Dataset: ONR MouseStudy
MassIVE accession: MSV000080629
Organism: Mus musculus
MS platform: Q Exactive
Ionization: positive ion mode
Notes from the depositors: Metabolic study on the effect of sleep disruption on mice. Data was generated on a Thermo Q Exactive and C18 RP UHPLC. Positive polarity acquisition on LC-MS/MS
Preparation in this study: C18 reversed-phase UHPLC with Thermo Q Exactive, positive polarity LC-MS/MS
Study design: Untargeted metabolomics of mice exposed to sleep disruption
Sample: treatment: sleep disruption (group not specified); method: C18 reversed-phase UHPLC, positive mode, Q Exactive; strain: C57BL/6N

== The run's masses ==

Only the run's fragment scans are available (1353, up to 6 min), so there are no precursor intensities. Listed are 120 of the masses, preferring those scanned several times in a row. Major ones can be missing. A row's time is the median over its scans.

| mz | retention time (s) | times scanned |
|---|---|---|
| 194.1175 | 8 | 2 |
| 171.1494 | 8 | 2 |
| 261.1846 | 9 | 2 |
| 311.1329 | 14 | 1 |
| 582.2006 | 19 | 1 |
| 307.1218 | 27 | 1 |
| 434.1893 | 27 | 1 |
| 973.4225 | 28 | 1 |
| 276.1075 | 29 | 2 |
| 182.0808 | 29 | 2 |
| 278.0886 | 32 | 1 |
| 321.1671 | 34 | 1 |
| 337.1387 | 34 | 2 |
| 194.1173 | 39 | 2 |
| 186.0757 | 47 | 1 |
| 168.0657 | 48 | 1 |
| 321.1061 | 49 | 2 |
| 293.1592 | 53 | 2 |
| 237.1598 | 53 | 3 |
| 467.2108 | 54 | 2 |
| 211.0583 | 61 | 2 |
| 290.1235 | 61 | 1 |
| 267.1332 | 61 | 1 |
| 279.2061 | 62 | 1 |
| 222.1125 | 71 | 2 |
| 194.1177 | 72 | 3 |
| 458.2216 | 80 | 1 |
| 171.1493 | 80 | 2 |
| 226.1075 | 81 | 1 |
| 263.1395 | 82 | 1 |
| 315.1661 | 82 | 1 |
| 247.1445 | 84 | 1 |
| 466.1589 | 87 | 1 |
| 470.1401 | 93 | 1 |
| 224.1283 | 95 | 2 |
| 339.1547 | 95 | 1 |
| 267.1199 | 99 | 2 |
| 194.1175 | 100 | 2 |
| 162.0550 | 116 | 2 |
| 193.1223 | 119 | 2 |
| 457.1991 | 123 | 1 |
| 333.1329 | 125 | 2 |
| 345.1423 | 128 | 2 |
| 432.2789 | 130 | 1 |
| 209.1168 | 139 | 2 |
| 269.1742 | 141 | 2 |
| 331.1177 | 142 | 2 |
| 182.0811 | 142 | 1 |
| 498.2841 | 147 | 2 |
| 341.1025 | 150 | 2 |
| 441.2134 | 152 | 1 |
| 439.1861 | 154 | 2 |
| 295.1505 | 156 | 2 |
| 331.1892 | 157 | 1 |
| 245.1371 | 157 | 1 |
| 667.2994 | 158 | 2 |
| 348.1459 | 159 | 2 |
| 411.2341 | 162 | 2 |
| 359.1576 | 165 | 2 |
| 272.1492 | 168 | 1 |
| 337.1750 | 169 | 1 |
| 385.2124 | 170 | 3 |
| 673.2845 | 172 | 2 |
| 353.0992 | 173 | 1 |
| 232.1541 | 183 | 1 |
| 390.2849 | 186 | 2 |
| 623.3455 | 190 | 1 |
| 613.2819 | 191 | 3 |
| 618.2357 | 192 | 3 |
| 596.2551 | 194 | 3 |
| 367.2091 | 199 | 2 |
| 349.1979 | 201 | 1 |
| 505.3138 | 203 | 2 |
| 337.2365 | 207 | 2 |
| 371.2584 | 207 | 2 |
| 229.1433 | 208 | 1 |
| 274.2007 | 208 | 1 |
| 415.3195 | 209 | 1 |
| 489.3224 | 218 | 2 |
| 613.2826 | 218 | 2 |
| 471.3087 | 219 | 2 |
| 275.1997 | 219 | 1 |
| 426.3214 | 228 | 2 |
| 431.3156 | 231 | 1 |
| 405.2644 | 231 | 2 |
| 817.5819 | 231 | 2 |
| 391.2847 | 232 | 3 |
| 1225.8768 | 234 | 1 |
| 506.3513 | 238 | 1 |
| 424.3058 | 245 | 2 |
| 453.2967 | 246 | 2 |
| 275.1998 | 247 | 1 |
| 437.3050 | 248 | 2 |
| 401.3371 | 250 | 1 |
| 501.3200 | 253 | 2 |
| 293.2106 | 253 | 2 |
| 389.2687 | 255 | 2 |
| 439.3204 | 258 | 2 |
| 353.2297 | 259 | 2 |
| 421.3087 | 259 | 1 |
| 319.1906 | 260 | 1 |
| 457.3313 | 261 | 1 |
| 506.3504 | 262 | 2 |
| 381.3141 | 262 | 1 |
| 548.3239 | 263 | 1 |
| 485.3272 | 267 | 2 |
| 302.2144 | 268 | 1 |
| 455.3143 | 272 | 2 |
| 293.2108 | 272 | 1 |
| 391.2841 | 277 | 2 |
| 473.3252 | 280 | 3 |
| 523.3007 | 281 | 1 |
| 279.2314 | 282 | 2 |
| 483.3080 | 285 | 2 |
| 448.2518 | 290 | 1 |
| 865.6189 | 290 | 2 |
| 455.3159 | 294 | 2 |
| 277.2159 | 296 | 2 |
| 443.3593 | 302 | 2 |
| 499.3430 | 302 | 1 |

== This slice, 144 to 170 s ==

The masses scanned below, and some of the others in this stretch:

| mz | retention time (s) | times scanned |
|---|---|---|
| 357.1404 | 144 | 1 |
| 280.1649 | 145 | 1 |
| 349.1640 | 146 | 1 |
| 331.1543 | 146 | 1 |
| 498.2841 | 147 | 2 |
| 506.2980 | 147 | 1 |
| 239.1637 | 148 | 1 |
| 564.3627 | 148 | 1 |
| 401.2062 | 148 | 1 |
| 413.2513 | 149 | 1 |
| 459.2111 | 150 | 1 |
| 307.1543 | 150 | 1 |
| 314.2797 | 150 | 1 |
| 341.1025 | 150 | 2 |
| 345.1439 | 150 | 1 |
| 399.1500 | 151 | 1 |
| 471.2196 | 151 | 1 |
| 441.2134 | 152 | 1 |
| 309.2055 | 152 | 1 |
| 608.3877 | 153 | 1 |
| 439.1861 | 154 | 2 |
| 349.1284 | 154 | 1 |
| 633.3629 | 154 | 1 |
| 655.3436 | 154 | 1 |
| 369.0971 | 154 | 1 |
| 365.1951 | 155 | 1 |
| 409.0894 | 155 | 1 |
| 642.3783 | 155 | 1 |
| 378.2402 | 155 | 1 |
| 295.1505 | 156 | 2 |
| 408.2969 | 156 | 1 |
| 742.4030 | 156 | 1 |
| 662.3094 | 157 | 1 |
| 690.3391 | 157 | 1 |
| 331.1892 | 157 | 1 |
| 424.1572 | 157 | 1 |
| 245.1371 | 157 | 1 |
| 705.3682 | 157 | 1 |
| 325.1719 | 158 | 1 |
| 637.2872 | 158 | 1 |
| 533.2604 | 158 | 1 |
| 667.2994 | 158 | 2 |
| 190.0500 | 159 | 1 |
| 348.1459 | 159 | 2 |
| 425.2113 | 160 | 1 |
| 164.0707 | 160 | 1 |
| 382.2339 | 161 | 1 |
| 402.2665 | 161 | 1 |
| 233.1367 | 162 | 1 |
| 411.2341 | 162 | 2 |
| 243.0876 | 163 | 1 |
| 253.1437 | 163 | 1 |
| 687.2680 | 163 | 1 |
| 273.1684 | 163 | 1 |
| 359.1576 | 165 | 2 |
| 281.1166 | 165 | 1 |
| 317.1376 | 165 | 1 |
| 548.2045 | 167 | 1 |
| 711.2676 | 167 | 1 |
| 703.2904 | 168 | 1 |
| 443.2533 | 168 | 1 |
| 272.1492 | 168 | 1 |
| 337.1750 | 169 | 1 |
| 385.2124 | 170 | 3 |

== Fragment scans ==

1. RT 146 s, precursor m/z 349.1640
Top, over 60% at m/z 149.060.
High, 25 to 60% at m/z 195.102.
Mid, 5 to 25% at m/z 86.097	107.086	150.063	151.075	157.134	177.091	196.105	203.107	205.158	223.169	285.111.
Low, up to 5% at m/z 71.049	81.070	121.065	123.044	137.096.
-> Ion formula probably C19H25O6+. Confidence 0.50.
Peak assignments:
  m/z 107.086 C8H11+
  m/z 137.096 C9H13O+
  m/z 149.060 C9H9O2+
  m/z 151.075 C9H11O2+
  m/z 177.091 C11H13O2+
  m/z 195.102 C11H15O3+
  m/z 203.107 C13H15O2+
  m/z 205.158 C14H21O+
  m/z 285.111 C17H17O4+

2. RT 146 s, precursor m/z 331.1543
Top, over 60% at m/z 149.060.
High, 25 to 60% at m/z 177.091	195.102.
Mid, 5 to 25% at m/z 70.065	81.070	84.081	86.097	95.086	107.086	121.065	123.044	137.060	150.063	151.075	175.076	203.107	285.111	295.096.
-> Fragments with one fitting formula: 107.086 C8H11+, 95.086 C7H11+, 86.097 C5H12N+, 84.081 C5H10N+, 81.070 C6H9+, 70.065 C4H8N+.

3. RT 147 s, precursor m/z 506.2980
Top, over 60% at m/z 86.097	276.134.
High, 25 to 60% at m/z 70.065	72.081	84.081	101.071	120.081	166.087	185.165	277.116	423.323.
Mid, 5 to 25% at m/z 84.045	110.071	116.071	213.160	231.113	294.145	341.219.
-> Ion C25H40N5O6+, likely [M+H]+ of C25H39N5O6; structure open. Confidence 0.96. Class: Polypeptides.
Chance of each structure for C25H39N5O6 [M+H]+:
  CCC(C)C(N)C(=O)NC(C(=O)NC(CCC(N)=O)C(=O)NC(Cc1ccccc1)C(=O)O)C(C)C (in silico) (0.20)
  something else (0.80)
Peak assignments:
  m/z 70.065 C4H8N+
  m/z 72.081 C4H10N+
  m/z 84.045 C4H6NO+
  m/z 84.081 C5H10N+
  m/z 86.097 C5H12N+
  m/z 101.071 C4H9N2O+
  m/z 110.071 C5H8N3+
  m/z 116.071 C5H10NO2+
  m/z 120.081 C8H10N+
  m/z 166.087 C9H12NO2+
  m/z 185.165 C10H21N2O+
  m/z 213.160 C11H21N2O2+
  m/z 231.113 C13H15N2O2+
  m/z 276.134 C14H18N3O3+
  m/z 277.116 C12H15N5O3+•
  m/z 294.145 C14H20N3O4+
  m/z 341.219 C16H29N4O4+

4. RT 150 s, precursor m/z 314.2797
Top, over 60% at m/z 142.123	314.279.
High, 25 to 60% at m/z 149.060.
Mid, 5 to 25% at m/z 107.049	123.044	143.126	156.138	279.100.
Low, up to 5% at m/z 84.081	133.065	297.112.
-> Formula C17H35N3O2 ([M+H]+), rings plus double bonds: 2. No structure assigned.
Peak assignments:
  m/z 107.049 C7H7O+
  m/z 123.044 C7H7O2+
  m/z 133.065 C9H9O+
  m/z 142.123 C8H16NO+
  m/z 149.060 C9H9O2+
  m/z 156.138 C9H18NO+
  m/z 314.279 precursor

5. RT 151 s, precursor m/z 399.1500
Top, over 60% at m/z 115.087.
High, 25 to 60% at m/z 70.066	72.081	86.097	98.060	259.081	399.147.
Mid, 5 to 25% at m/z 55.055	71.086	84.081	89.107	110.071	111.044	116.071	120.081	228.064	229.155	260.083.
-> Fragments with one fitting formula: 120.081 C8H10N+, 116.071 C5H10NO2+, 115.087 C5H11N2O+, 89.107 C4H13N2+, 86.097 C5H12N+, 84.081 C5H10N+, 72.081 C4H10N+, 71.086 C5H11+, 70.066 C4H8N+, 55.055 C4H7+. Possible markers: 86.097 (leucine or isoleucine immonium), 84.081 (lysine or pipecolate immonium), 70.066 (proline immonium). Formula candidates: C16H23N4O8+, score 0.13.

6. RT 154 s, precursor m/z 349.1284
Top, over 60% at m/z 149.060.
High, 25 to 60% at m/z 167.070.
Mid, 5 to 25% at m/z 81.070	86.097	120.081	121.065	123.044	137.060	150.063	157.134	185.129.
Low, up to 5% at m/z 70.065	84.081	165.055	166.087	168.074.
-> Fragments with one fitting formula: 120.081 C8H10N+, 86.097 C5H12N+, 81.070 C6H9+. Possible markers: 86.097 (leucine or isoleucine immonium).

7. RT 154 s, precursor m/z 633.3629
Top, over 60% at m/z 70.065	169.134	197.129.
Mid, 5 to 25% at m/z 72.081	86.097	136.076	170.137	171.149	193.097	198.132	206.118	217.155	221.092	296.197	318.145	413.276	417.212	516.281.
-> Ion C31H49N6O8+, likely [M+H]+ of C31H48N6O8; structure open. Confidence 0.95.
Chance of each structure for C31H48N6O8 [M+H]+:
  CC(C)C(NC(=O)C(NC(=O)C(NC(=O)C1CCCN1C(=O)C(Cc1ccc(O)cc1)NC(=O)CN)C(C)C)C(C)C)C(=O)O (in silico) (0.22)
  something else (0.78)
Peak assignments:
  m/z 70.065 C4H8N+
  m/z 72.081 C4H10N+
  m/z 86.097 C5H12N+
  m/z 136.076 C8H10NO+
  m/z 169.134 C9H17N2O+
  m/z 171.149 C9H19N2O+
  m/z 193.097 C10H13N2O2+
  m/z 197.129 C10H17N2O2+
  m/z 206.118 C12H16NO2+
  m/z 217.155 C10H21N2O3+
  m/z 221.092 C11H13N2O3+
  m/z 296.197 C15H26N3O3+
  m/z 318.145 C16H20N3O4+
  m/z 413.276 C20H37N4O5+
  m/z 417.212 C21H29N4O5+
  m/z 516.281 C26H38N5O6+

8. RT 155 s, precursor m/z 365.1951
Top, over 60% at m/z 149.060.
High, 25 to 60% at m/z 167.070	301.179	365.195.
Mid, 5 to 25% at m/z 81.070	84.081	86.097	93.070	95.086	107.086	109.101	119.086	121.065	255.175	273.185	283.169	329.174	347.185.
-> C20H29O6+ fits the precursor's mass; [M+H]+ of C20H28O6. Structure not assigned.
Peak assignments:
  m/z 81.070 C6H9+
  m/z 93.070 C7H9+
  m/z 95.086 C7H11+
  m/z 107.086 C8H11+
  m/z 109.101 C8H13+
  m/z 119.086 C9H11+
  m/z 121.065 C8H9O+
  m/z 149.060 C9H9O2+
  m/z 167.070 C9H11O3+
  m/z 255.175 C18H23O+
  m/z 273.185 C18H25O2+
  m/z 283.169 C19H23O2+
  m/z 301.179 C19H25O3+
  m/z 329.174 C20H25O4+
  m/z 347.185 C20H27O5+
  m/z 365.195 precursor

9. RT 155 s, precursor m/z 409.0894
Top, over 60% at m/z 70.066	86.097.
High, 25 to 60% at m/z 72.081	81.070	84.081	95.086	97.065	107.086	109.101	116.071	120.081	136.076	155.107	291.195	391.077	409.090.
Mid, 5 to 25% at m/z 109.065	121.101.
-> Fragments with one fitting formula: 120.081 C8H10N+, 116.071 C5H10NO2+, 109.101 C8H13+, 107.086 C8H11+, 95.086 C7H11+, 86.097 C5H12N+, 84.081 C5H10N+, 81.070 C6H9+, 72.081 C4H10N+, 70.066 C4H8N+. Possible markers: 120.081 (phenylalanine immonium), 86.097 (leucine or isoleucine immonium), 84.081 (lysine or pipecolate immonium).

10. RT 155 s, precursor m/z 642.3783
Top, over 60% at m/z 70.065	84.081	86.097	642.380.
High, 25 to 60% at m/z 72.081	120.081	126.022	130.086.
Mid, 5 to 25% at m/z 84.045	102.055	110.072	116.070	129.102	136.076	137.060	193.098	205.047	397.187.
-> Fragments with one fitting formula: 136.076 C8H10NO+, 120.081 C8H10N+, 116.070 C5H10NO2+, 102.055 C4H8NO2+, 86.097 C5H12N+, 84.081 C5H10N+, 84.045 C4H6NO+, 72.081 C4H10N+, 70.065 C4H8N+. Possible markers: 120.081 (phenylalanine immonium), 86.097 (leucine or isoleucine immonium), 84.081 (lysine or pipecolate immonium).

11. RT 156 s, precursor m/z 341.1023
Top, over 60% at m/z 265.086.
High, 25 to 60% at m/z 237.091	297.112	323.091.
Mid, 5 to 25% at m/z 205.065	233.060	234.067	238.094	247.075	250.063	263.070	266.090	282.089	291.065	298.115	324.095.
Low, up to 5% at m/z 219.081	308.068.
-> Ion C19H17O6+, likely [M+H]+ of C19H16O6; structure open. Confidence 0.96.
Peak assignments:
  m/z 205.065 C15H9O+
  m/z 219.081 C16H11O+
  m/z 233.060 C16H9O2+
  m/z 237.091 C16H13O2+
  m/z 247.075 C17H11O2+
  m/z 263.070 C17H11O3+
  m/z 265.086 C17H13O3+
  m/z 291.065 C18H11O4+
  m/z 297.112 C18H17O4+
  m/z 323.091 C19H15O5+

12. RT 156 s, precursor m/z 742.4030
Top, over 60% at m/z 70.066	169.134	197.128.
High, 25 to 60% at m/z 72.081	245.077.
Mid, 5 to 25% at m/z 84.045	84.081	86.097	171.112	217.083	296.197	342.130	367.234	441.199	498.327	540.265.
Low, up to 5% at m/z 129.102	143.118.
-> Ion C33H56N7O12+, likely [M+H]+ of C33H55N7O12; structure open. Confidence 0.99.
Peak assignments:
  m/z 70.066 C4H8N+
  m/z 72.081 C4H10N+
  m/z 84.045 C4H6NO+
  m/z 84.081 C5H10N+
  m/z 86.097 C5H12N+
  m/z 129.102 C6H13N2O+
  m/z 143.118 C7H15N2O+
  m/z 169.134 C9H17N2O+
  m/z 171.112 C8H15N2O2+
  m/z 197.128 C10H17N2O2+
  m/z 296.197 C15H26N3O3+

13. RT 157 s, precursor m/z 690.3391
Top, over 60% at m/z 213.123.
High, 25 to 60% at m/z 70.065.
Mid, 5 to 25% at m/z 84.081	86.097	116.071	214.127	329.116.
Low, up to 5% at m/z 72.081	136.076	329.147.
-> Ion formula C30H52N5O11S+; adduct and structure open. Confidence 0.91.
Peak assignments:
  m/z 70.065 C4H8N+
  m/z 72.081 C4H10N+
  m/z 84.081 C5H10N+
  m/z 86.097 C5H12N+
  m/z 116.071 C5H10NO2+
  m/z 136.076 C8H10NO+
  m/z 213.123 C10H17N2O3+

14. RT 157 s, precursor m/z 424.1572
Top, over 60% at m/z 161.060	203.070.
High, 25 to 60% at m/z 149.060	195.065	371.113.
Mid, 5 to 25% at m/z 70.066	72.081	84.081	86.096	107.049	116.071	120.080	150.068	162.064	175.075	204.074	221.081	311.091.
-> Ion C20H26NO9+, likely [M+NH4]+ of C20H22O9; structure open. Confidence 0.96.
Chance of each structure for C20H22O9 [M+NH4]+:
  COc1cc(C(O)C(Oc2ccc(CCC(=O)O)cc2OC)C(=O)O)ccc1O (in silico) (0.15)
  COC(=O)C(c1ccc(O)c(OC)c1)C(CO)Oc1ccc(C(=O)O)cc1OC (0.03)
  something else (0.82)
Peak assignments:
  m/z 107.049 C7H7O+
  m/z 149.060 C9H9O2+
  m/z 161.060 C10H9O2+
  m/z 175.075 C11H11O2+
  m/z 195.065 C10H11O4+
  m/z 203.070 C12H11O3+
  m/z 221.081 C12H13O4+
  m/z 311.091 C18H15O5+
  m/z 371.113 C20H19O7+

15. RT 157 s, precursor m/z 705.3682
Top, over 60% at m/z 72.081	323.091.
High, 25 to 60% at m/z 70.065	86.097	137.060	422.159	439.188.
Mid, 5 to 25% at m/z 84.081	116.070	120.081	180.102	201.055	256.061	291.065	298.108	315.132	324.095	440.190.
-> Fragments with one fitting formula: 120.081 C8H10N+, 116.070 C5H10NO2+, 86.097 C5H12N+, 84.081 C5H10N+, 72.081 C4H10N+, 70.065 C4H8N+. Possible markers: 86.097 (leucine or isoleucine immonium), 70.065 (proline immonium).

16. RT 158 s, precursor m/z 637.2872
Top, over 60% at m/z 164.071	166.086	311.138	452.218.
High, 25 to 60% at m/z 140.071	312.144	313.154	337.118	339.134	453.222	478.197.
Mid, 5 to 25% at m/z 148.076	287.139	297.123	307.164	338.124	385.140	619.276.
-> Ion C33H41N4O9+, likely [M+H]+ of C33H40N4O9; structure open. Confidence 0.91.
Chance of each structure for C33H40N4O9 [M+H]+:
  CC1=C(CCC(=O)O)C(=Cc2[nH]c(CC3NC(=O)C(C(O)CO)=C3C)c(C)c2CCC(=O)O)N=C1C=C1NC(=O)C(C)=C1CCO (in silico) (0.06)
  Cc1c(C=O)[nH]c(Cc2[nH]c3c(c2C)C(=O)C(C(=O)O)C3c2[nH]c(CC3NC(=O)C(CO)C3C)c(C)c2CCC(=O)O)c1CCO (in silico) (0.05)
  something else (0.89)
Peak assignments:
  m/z 140.071 C7H10NO2+
  m/z 148.076 C9H10NO+
  m/z 164.071 C9H10NO2+
  m/z 166.086 C9H12NO2+
  m/z 287.139 C16H19N2O3+
  m/z 297.123 C17H17N2O3+
  m/z 307.164 C16H23N2O4+
  m/z 311.138 C18H19N2O3+
  m/z 313.154 C18H21N2O3+
  m/z 337.118 C19H17N2O4+
  m/z 338.124 C16H20NO7+
  m/z 339.134 C19H19N2O4+
  m/z 385.140 C20H21N2O6+
  m/z 452.218 C25H30N3O5+
  m/z 478.197 C26H28N3O6+
  m/z 619.276 C33H39N4O8+

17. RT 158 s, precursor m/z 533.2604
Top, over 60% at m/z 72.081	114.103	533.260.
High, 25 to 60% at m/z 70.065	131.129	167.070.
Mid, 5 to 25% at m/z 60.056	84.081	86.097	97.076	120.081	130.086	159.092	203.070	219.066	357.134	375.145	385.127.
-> Fragments with one fitting formula: 159.092 C10H11N2+, 131.129 C5H15N4+, 120.081 C8H10N+, 97.076 C5H9N2+, 86.097 C5H12N+, 84.081 C5H10N+, 72.081 C4H10N+, 70.065 C4H8N+. Possible markers: 86.097 (leucine or isoleucine immonium), 70.065 (proline immonium). Formula candidates: C26H37N4O8+, score 0.33.

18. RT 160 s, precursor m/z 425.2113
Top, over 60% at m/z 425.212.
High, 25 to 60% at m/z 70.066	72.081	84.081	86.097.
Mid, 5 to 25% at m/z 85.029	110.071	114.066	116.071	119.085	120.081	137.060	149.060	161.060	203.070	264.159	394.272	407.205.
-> Fragments with one fitting formula: 120.081 C8H10N+, 119.085 C9H11+, 116.071 C5H10NO2+, 86.097 C5H12N+, 85.029 C4H5O2+, 84.081 C5H10N+, 72.081 C4H10N+, 70.066 C4H8N+. Possible markers: 120.081 (phenylalanine immonium), 86.097 (leucine or isoleucine immonium), 84.081 (lysine or pipecolate immonium).

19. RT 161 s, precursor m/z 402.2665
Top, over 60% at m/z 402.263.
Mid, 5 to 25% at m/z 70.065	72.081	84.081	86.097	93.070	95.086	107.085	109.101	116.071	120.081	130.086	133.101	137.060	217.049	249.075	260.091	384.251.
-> Ion C24H36NO4+, likely [M+H]+ of C24H35NO4; structure open. Confidence 0.74.
Peak assignments:
  m/z 70.065 C4H8N+
  m/z 72.081 C4H10N+
  m/z 84.081 C5H10N+
  m/z 86.097 C5H12N+
  m/z 93.070 C7H9+
  m/z 95.086 C7H11+
  m/z 107.085 C8H11+
  m/z 109.101 C8H13+
  m/z 116.071 C5H10NO2+
  m/z 120.081 C8H10N+
  m/z 130.086 C6H12NO2+
  m/z 137.060 C8H9O2+
  m/z 217.049 C12H9O4+
  m/z 260.091 C14H14NO4+
  m/z 384.251 C24H34NO3+
  m/z 402.263 precursor

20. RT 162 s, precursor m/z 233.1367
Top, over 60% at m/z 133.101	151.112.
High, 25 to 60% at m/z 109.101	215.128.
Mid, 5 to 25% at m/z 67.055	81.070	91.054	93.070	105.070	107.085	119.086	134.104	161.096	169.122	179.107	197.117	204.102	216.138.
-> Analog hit: Hydroxysebacic acid | O=C(O)CCCCCCC(O)CC(=O)O | [M+H]+ | delta +14.0157 | +CH2. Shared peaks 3, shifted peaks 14. So [M+H]+ of C11H20O5. The scaffold is a hypothesis.
Peak assignments:
  m/z 67.055 C5H7+
  m/z 81.070 C6H9+
  m/z 91.054 C7H7+
  m/z 93.070 C7H9+
  m/z 105.070 C8H9+
  m/z 107.085 C8H11+
  m/z 109.101 C8H13+
  m/z 119.086 C9H11+
  m/z 151.112 C10H15O+
  m/z 161.096 C11H13O+
  m/z 169.122 C10H17O2+
  m/z 179.107 C11H15O2+
  m/z 197.117 C11H17O3+
  m/z 215.128 C11H19O4+

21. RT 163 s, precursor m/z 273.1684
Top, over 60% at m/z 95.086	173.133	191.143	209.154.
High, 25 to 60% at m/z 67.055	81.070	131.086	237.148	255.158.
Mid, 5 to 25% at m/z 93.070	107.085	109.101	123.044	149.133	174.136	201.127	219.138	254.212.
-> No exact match. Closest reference: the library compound, O=C(O)CCCCCCCCCCC(=O)CCCCC(=O)O ([M+H]+ 315.2166), shifted by -42.0470 (-C3H6). 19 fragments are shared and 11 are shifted. Formula C14H24O5, [M+H]+. The scaffold is a hypothesis.
Peak assignments:
  m/z 67.055 C5H7+
  m/z 81.070 C6H9+
  m/z 93.070 C7H9+
  m/z 95.086 C7H11+
  m/z 107.085 C8H11+
  m/z 109.101 C8H13+
  m/z 131.086 C10H11+
  m/z 149.133 C11H17+
  m/z 173.133 C13H17+
  m/z 191.143 C13H19O+
  m/z 201.127 C14H17O+
  m/z 209.154 C13H21O2+
  m/z 219.138 C14H19O2+
  m/z 237.148 C14H21O3+
  m/z 255.158 C14H23O4+

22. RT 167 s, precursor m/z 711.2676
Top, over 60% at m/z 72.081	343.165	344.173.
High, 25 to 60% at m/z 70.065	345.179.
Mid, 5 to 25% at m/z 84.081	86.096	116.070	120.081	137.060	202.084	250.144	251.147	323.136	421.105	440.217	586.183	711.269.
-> Fragments with one fitting formula: 120.081 C8H10N+, 116.070 C5H10NO2+, 86.096 C5H12N+, 84.081 C5H10N+, 72.081 C4H10N+, 70.065 C4H8N+. Possible markers: 86.096 (leucine or isoleucine immonium), 70.065 (proline immonium).

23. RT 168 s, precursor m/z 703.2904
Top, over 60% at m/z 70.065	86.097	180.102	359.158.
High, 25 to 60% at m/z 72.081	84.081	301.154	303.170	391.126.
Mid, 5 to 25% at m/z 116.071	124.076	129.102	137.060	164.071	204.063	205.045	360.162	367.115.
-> Fragments with one fitting formula: 116.071 C5H10NO2+, 86.097 C5H12N+, 84.081 C5H10N+, 72.081 C4H10N+, 70.065 C4H8N+. Possible markers: 86.097 (leucine or isoleucine immonium), 84.081 (lysine or pipecolate immonium), 70.065 (proline immonium). Formula candidates: C31H47N2O16+, score 0.13.

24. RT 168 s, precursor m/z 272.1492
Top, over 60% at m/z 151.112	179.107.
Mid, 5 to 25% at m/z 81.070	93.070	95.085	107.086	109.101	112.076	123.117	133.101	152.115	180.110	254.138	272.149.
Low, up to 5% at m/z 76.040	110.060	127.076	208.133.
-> Ion C13H22NO5+, likely [M+H]+ of C13H21NO5; structure open. Confidence 0.84.
Peak assignments:
  m/z 76.040 C2H6NO2+
  m/z 81.070 C6H9+
  m/z 93.070 C7H9+
  m/z 95.085 C7H11+
  m/z 107.086 C8H11+
  m/z 109.101 C8H13+
  m/z 110.060 C6H8NO+
  m/z 112.076 C6H10NO+
  m/z 123.117 C9H15+
  m/z 127.076 C7H11O2+
  m/z 151.112 C10H15O+
  m/z 179.107 C11H15O2+
  m/z 208.133 C12H18NO2+
  m/z 254.138 C13H20NO4+
  m/z 272.149 precursor

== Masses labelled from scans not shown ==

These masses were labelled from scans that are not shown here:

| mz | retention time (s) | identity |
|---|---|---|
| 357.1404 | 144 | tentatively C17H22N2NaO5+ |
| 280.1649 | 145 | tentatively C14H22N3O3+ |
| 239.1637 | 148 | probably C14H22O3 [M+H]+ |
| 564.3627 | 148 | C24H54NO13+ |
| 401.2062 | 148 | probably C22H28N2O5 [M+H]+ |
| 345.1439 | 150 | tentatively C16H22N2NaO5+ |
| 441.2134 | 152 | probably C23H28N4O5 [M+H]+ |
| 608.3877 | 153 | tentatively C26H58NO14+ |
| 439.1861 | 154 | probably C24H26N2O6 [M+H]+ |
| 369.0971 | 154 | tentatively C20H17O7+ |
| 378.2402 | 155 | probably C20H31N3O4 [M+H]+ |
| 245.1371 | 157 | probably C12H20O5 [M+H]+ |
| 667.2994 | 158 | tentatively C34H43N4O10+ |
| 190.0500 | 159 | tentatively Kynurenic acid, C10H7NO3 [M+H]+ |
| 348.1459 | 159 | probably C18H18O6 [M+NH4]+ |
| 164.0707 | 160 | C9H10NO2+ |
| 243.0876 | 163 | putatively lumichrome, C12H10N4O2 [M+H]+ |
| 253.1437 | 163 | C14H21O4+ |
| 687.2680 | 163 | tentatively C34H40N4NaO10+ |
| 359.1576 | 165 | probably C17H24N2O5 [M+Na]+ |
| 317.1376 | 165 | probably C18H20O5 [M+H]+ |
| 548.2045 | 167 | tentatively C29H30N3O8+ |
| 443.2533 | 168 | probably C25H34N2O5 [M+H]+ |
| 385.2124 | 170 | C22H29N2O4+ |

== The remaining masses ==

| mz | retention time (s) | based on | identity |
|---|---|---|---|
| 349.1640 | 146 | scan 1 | tentatively C19H25O6+ |
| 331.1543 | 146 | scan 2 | unassigned |
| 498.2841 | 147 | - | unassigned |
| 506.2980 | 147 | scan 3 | probably C25H39N5O6 [M+H]+ |
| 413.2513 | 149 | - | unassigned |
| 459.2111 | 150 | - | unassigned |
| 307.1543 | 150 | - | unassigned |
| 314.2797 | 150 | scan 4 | probably C17H35N3O2 [M+H]+ |
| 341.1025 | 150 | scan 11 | probably C19H16O6 [M+H]+ |
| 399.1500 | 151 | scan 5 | unassigned |
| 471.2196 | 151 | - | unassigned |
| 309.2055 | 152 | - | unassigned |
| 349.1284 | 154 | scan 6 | unassigned |
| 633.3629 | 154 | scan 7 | probably C31H48N6O8 [M+H]+ |
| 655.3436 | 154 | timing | probably [M+Na]+ of the molecule that gives 633.3629 (C31H48N6O8) |
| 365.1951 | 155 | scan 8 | probably C20H28O6 [M+H]+ |
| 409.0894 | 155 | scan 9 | unassigned |
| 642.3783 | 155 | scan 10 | unassigned |
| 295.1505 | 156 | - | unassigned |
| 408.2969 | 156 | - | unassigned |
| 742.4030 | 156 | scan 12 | probably C33H55N7O12 [M+H]+ |
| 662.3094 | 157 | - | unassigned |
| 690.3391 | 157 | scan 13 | C30H52N5O11S+ |
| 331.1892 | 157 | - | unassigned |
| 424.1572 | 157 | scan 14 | probably C20H22O9 [M+NH4]+ |
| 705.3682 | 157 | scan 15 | unassigned |
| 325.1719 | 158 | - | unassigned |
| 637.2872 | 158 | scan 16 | probably C33H40N4O9 [M+H]+ |
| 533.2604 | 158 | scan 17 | unassigned |
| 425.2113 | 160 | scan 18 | unassigned |
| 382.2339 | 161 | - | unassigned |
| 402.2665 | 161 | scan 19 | probably C24H35NO4 [M+H]+ |
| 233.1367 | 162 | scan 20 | probably C11H20O5 [M+H]+ |
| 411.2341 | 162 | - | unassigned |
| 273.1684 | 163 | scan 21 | probably C14H24O5 [M+H]+ |
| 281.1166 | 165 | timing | probably [M+H-2H2O]+ of the molecule that gives 317.1376 (C18H20O5) |
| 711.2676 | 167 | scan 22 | unassigned |
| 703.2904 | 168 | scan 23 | unassigned |
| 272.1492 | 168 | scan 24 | probably C13H21NO5 [M+H]+ |
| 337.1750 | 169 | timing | probably [M+H]+ of the molecule that gives 359.1576 (C17H24N2O5) |

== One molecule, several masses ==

- At 154 s, 2 masses probably come from one molecule, C31H48N6O8: 633.3629 [M+H]+ and 655.3436 [M+Na]+.
- At 165 s, 2 masses probably come from one molecule, C17H24N2O5: 359.1576 [M+Na]+ and 337.1750 [M+H]+.
- At 165 s, 2 masses probably come from one molecule, C18H20O5: 317.1376 [M+H]+ and 281.1166 [M+H-2H2O]+.